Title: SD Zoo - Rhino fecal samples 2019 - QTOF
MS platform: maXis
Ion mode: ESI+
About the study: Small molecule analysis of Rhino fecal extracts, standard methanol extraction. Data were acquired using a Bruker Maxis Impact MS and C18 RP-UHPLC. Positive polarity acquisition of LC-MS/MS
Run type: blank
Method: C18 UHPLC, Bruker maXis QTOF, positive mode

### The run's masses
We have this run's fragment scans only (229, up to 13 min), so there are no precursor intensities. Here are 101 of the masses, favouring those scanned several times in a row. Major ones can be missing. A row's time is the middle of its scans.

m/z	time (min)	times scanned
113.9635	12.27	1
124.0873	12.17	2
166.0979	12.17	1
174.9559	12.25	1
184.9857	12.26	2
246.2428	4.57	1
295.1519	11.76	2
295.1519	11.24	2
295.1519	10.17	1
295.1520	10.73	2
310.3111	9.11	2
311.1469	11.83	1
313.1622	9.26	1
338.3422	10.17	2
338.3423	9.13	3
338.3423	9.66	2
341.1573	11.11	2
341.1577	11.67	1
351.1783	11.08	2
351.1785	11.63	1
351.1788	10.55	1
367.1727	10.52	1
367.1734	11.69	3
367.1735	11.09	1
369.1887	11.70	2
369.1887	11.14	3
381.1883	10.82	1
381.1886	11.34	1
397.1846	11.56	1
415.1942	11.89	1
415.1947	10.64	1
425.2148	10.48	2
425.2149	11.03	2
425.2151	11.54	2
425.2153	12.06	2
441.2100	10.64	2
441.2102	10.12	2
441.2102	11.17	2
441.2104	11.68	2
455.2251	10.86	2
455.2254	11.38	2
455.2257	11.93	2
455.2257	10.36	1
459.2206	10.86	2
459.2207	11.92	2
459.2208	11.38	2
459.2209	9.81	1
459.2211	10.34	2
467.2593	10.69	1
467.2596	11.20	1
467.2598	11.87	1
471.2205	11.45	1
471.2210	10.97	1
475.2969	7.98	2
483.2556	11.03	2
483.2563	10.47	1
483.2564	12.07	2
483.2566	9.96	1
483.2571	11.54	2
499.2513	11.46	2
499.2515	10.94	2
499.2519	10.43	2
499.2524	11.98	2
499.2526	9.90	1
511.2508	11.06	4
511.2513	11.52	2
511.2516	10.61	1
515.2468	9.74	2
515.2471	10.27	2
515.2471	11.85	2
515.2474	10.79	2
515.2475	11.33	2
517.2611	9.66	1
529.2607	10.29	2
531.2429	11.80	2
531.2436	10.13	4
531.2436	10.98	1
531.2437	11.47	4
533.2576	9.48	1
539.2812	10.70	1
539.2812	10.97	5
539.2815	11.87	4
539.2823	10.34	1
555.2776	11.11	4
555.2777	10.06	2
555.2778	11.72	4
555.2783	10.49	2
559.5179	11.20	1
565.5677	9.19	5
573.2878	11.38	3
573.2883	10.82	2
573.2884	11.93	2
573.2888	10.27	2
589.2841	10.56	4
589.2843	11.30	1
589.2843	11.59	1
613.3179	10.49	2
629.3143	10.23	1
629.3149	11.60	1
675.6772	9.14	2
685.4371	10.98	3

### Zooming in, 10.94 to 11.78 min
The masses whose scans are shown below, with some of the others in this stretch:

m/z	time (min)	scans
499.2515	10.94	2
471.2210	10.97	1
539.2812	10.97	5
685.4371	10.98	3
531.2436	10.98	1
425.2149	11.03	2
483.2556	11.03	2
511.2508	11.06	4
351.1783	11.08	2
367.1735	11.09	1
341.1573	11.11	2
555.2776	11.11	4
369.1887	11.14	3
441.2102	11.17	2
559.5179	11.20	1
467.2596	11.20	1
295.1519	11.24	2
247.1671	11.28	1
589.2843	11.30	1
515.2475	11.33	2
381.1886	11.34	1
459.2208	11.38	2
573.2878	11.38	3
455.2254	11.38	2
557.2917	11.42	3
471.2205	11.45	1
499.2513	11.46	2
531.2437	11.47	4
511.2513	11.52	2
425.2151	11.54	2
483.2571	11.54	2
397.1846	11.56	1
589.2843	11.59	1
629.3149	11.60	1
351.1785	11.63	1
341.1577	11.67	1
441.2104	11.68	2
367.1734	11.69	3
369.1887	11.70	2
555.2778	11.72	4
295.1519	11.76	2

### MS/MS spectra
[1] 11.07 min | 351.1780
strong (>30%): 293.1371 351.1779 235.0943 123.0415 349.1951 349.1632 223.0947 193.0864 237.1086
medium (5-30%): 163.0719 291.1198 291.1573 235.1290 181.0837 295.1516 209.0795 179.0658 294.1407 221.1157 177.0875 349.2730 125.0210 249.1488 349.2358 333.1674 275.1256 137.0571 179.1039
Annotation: Ion C17H28NaO6+, likely [M+Na]+ of C17H28O6; structure open.
Peak assignments:
- 351.1779: C17H28NaO6+ (precursor)
- 333.1674: C17H26NaO5+ (H2O lost)
- 291.1573: C15H24NaO4+ (C2H4O2 lost)
- 291.1198: C14H20NaO5+ (C3H8O lost)
- 275.1256: C14H20NaO4+ (C3H8O2 lost)
- 249.1488: C15H21O3+
- 235.0943: C11H16NaO4+
- 125.0210: C4H6NaO3+

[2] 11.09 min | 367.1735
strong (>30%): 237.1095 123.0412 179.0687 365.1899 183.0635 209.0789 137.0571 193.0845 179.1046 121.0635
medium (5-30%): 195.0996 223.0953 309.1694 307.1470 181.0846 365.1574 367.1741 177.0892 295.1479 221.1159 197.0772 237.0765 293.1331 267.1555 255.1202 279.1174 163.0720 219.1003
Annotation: Ion C17H28NaO7+, likely [M+Na]+ of C17H28O7; structure open. This scan alone may not settle the call.
Peak assignments:
- 367.1741: C17H28NaO7+ (precursor)
- 267.1555: C13H24NaO4+
- 219.1003: C11H16NaO3+

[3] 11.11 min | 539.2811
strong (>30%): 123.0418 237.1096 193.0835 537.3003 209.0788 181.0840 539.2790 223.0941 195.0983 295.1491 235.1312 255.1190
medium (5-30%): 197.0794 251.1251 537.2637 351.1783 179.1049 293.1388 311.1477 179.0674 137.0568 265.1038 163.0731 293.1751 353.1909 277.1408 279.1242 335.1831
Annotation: Tentative formulas, best first: C26H44NaO10+, score 0.09. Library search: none.

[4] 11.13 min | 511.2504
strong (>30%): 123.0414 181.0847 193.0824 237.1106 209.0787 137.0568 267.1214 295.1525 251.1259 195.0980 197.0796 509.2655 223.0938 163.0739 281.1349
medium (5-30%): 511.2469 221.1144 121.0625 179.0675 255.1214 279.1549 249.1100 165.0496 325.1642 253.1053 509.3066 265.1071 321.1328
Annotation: Best ion formula, uncertain: C22H35N6O8+. The call may need more than this one scan.
Structure candidates for C22H34N6O8 [M+H]+, most likely first:
- CC(NC(=O)C1CCCN1C(=O)CNC(=O)C1CC(O)CN1C(=O)C1CCCN1C(=O)CN)C(=O)O 0.45
- none of these 0.55

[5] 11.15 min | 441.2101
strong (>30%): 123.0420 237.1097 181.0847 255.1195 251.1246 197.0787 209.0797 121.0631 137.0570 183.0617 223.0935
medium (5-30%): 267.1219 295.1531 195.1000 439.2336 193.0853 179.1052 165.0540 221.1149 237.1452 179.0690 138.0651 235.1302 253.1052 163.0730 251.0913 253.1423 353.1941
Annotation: Ion C20H34NaO9+, likely [M+Na]+ of C20H34O9; structure open. This scan alone may not settle the call.
Peak assignments:
- 237.1452: C12H22NaO3+

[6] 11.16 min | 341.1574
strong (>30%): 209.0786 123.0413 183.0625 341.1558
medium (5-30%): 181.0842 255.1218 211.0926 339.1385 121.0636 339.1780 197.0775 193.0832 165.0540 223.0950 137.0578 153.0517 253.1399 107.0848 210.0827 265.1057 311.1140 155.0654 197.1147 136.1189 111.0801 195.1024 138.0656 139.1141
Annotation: Best ion formula, uncertain: C15H26NaO7+. The call may need more than this one scan.
Peak assignments:
- 341.1558: C15H26NaO7+ (precursor)
- 211.0926: C9H16NaO4+
- 197.1147: C9H18NaO3+
- 153.0517: C6H10NaO3+
- 111.0801: C7H11O+
- 107.0848: C8H11+

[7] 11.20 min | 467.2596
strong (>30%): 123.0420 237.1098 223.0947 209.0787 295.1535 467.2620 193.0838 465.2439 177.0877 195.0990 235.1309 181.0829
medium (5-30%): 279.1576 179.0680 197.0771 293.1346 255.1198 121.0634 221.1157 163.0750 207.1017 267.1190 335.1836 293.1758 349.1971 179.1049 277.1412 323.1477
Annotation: No confident formula. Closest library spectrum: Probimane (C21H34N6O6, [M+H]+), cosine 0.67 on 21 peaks; too weak to name it.

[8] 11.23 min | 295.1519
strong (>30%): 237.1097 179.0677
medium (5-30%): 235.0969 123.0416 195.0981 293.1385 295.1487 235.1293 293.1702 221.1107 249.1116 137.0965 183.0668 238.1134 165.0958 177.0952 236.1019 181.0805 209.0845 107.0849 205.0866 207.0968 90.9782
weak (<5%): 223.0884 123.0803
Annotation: Best ion formula, uncertain: C14H24NaO5+.
Peak assignments:
- 249.1116: C12H18NaO4+ (C2H6O lost)
- 137.0965: C9H13O+
- 123.0803: C8H11O+
- 107.0849: C8H11+
- 90.9782: C3NaO2+
Structure candidates for C14H24O5 [M+Na]+, most likely first:
- 1,2-bis[(4S)-2,2-dimethyl-1,3-dioxolan-4-yl]but-3-en-2-ol, C=CC(O)(CC1COC(C)(C)O1)C1COC(C)(C)O1 0.16
- none of these 0.84

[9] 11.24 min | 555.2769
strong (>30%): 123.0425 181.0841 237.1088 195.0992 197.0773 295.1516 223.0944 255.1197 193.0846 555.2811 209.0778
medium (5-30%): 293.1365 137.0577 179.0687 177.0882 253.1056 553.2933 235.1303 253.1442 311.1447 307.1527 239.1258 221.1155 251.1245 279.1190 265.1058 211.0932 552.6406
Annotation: Tentative formulas, best first: C26H44NaO11+, score 0.12. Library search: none.

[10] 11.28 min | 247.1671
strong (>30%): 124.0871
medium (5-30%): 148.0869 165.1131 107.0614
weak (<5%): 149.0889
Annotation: Best ion formula, uncertain: C12H19N6+.
Peak assignments:
- 165.1131: C8H13N4+ (C4H6N2 lost)
- 148.0869: C8H10N3+ (C4H9N3 lost)
- 124.0871: C6H10N3+
- 107.0614: C6H7N2+

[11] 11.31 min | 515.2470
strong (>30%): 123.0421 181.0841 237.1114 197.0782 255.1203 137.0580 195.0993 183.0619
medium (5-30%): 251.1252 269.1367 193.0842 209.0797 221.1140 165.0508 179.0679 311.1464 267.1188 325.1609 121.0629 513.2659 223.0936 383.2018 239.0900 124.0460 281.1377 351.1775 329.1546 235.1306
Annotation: Best ion formula, uncertain: C21H35N6O9+. The call may need more than this one scan.

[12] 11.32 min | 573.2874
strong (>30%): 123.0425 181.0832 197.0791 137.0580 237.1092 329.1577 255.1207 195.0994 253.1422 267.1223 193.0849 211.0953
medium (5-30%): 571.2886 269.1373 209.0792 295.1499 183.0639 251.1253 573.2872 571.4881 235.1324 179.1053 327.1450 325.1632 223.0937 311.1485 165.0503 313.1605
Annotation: Tentative formulas, best first: C26H46NaO12+, score 0.11. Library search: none.

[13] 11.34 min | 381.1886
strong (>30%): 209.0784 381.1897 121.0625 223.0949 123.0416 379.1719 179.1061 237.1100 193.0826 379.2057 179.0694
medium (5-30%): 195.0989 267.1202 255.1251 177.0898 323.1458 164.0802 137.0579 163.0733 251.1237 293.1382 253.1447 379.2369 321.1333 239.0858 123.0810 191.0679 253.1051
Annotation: Ion C18H30NaO7+, likely [M+Na]+ of C18H30O7; structure open. This scan alone may not settle the call.
Peak assignments:
- 381.1897: C18H30NaO7+ (precursor)
- 323.1458: C15H24NaO6+ (C3H6O lost)
- 321.1333: C15H22NaO6+ (C3H8O lost)
- 253.1051: C11H18NaO5+
- 191.0679: C9H12NaO3+
- 123.0810: C8H11O+

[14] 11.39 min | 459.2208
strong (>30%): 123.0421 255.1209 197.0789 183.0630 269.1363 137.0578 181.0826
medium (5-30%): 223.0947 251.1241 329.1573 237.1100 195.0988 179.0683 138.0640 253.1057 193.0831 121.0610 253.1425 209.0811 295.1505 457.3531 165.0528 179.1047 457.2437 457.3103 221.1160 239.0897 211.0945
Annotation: Best ion formula, uncertain: C20H36NaO10+. Another ion of the same compound would help confirm this.
Peak assignments:
- 269.1363: C12H22NaO5+
- 253.1057: C11H18NaO5+
- 211.0945: C9H16NaO4+

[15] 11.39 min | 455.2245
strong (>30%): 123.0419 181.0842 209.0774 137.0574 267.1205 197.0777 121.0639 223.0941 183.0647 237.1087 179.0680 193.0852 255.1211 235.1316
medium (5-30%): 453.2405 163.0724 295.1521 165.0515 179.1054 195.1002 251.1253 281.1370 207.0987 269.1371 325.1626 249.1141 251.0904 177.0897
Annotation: Ion C21H36NaO9+, likely [M+Na]+ of C21H36O9; structure open. This scan alone may not settle the call.
Peak assignments:
- 251.0904: C11H16NaO5+
- 249.1141: C14H17O4+
- 207.0987: C10H16NaO3+

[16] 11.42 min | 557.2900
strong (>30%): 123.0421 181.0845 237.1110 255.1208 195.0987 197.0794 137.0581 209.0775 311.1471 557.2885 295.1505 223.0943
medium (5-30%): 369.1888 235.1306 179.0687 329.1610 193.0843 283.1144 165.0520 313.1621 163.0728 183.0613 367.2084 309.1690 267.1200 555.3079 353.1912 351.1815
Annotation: Tentative formulas, best first: C26H46NaO11+, score 0.09. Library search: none.

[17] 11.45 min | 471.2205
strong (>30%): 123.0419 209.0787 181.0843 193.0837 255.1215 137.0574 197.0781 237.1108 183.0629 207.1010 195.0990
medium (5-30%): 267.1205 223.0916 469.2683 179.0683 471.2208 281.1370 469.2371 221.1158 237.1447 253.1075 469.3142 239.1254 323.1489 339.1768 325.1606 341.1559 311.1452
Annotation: Precursor loses C5H8O4 to 339.1768, C6H10O4 to 325.1606. No confident formula. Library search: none.

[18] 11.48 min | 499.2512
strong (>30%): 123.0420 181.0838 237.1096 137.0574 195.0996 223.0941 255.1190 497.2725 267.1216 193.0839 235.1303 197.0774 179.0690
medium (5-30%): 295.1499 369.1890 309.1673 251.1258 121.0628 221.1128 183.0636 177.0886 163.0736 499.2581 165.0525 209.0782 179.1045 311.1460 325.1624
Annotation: Best ion formula, uncertain: C23H40NaO10+. This scan alone may not settle the call.
Peak assignments:
- 311.1460: C14H24NaO6+
- 309.1673: C15H26NaO5+

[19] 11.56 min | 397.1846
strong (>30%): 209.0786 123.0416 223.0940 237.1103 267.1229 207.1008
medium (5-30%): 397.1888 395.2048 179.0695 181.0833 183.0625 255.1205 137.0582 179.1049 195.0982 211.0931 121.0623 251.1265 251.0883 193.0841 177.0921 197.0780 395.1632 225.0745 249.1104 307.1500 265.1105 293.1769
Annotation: Ion C18H30NaO8+, likely [M+Na]+ of C18H30O8; structure open. This scan alone may not settle the call.
Peak assignments:
- 307.1500: C15H24NaO5+ (C3H6O3 lost)
- 293.1769: C17H25O4+
- 251.0883: C11H16NaO5+
- 249.1104: C12H18NaO4+
- 211.0931: C9H16NaO4+

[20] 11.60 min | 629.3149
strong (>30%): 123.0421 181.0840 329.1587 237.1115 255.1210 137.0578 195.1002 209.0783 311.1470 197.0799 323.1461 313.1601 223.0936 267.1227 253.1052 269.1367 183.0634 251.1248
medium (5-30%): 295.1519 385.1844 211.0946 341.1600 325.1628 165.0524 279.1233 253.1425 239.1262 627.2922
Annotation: Tentative formulas, best first: C29H50NaO13+, score 0.12. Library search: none.

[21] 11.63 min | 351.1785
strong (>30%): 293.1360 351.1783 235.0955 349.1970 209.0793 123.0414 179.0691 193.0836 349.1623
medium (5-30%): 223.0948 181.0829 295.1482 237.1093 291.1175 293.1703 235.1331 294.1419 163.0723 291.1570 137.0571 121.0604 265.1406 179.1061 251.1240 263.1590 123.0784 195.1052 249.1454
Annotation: Ion C17H28NaO6+, likely [M+Na]+ of C17H28O6; structure open.
Peak assignments:
- 351.1783: C17H28NaO6+ (precursor)
- 293.1703: C15H26NaO4+ (C2H2O2 lost)
- 293.1360: C14H22NaO5+ (C3H6O lost)
- 291.1570: C15H24NaO4+ (C2H4O2 lost)
- 265.1406: C13H22NaO4+ (C4H6O2 lost)
- 249.1454: C13H22NaO3+
- 235.0955: C11H16NaO4+
- 123.0784: C6H12NaO+

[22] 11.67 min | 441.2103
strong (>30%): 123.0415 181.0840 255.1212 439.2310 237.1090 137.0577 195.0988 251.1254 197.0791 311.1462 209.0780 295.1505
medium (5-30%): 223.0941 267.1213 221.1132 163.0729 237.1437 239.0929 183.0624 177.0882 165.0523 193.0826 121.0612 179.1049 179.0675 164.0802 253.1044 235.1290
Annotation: Ion C20H34NaO9+, likely [M+Na]+ of C20H34O9; structure open. This scan alone may not settle the call.
Peak assignments:
- 311.1462: C14H24NaO6+
- 253.1044: C11H18NaO5+

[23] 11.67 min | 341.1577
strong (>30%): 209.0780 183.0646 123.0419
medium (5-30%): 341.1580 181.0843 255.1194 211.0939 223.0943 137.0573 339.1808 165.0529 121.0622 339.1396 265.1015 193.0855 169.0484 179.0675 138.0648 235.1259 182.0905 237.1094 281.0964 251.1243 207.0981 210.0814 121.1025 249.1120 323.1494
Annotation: Best ion formula, uncertain: C15H26NaO7+. Another ion of the same compound would help confirm this.
Peak assignments:
- 341.1580: C15H26NaO7+ (precursor)
- 249.1120: C14H17O4+
- 211.0939: C9H16NaO4+
- 207.0981: C10H16NaO3+
- 121.1025: C9H13+

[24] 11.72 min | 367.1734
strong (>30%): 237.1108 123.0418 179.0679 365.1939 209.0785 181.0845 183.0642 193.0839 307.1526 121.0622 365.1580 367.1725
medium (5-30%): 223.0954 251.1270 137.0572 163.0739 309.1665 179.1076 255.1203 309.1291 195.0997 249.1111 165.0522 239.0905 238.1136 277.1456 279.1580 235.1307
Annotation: Ion C17H28NaO7+, likely [M+Na]+ of C17H28O7; structure open. This scan alone may not settle the call.
Peak assignments:
- 367.1725: C17H28NaO7+ (precursor)
- 309.1665: C15H26NaO5+ (C2H2O2 lost)
- 309.1291: C14H22NaO6+ (C3H6O lost)
- 307.1526: C15H24NaO5+ (C2H4O2 lost)
- 277.1456: C16H21O4+

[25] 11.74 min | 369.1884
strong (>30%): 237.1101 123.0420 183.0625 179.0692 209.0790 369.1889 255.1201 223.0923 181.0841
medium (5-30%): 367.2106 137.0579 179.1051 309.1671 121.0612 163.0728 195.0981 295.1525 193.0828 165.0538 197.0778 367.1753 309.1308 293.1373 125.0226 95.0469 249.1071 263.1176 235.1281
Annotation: Precursor loses C2H4O2 to 309.1671. Tentative formulas, best first: C17H30NaO7+, score 0.12. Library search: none.

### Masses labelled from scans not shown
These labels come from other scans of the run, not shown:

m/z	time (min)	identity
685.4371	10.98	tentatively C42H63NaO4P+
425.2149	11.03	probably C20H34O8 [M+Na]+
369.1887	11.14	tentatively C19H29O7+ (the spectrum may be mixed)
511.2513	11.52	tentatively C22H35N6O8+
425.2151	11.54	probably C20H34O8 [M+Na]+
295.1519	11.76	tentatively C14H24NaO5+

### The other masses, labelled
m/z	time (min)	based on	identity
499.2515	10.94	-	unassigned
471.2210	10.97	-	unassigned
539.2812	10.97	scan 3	unassigned
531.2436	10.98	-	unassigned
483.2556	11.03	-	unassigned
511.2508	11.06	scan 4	tentatively C22H35N6O8+
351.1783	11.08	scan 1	probably C17H28O6 [M+Na]+
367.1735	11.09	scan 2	probably C17H28O7 [M+Na]+
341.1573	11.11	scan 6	tentatively C15H26NaO7+
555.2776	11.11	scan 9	unassigned
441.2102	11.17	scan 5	probably C20H34O9 [M+Na]+
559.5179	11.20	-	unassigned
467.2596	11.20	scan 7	unassigned
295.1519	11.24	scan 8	tentatively C14H24NaO5+
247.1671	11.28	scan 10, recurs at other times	tentatively C12H19N6+ (perhaps background, or a peak's tail)
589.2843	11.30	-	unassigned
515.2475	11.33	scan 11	tentatively C21H35N6O9+
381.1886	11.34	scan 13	probably C18H30O7 [M+Na]+
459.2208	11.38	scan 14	tentatively C20H36NaO10+
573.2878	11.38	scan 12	unassigned
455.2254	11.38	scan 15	probably C21H36O9 [M+Na]+
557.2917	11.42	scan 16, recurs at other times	unassigned (perhaps background, or a peak's tail)
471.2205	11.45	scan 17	unassigned
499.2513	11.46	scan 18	tentatively C23H40NaO10+
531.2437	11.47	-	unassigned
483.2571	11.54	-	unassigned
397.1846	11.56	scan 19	probably C18H30O8 [M+Na]+
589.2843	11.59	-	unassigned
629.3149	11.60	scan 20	unassigned
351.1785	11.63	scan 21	probably C17H28O6 [M+Na]+
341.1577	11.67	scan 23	tentatively C15H26NaO7+
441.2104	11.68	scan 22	probably C20H34O9 [M+Na]+
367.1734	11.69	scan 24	probably C17H28O7 [M+Na]+
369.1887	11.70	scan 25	unassigned
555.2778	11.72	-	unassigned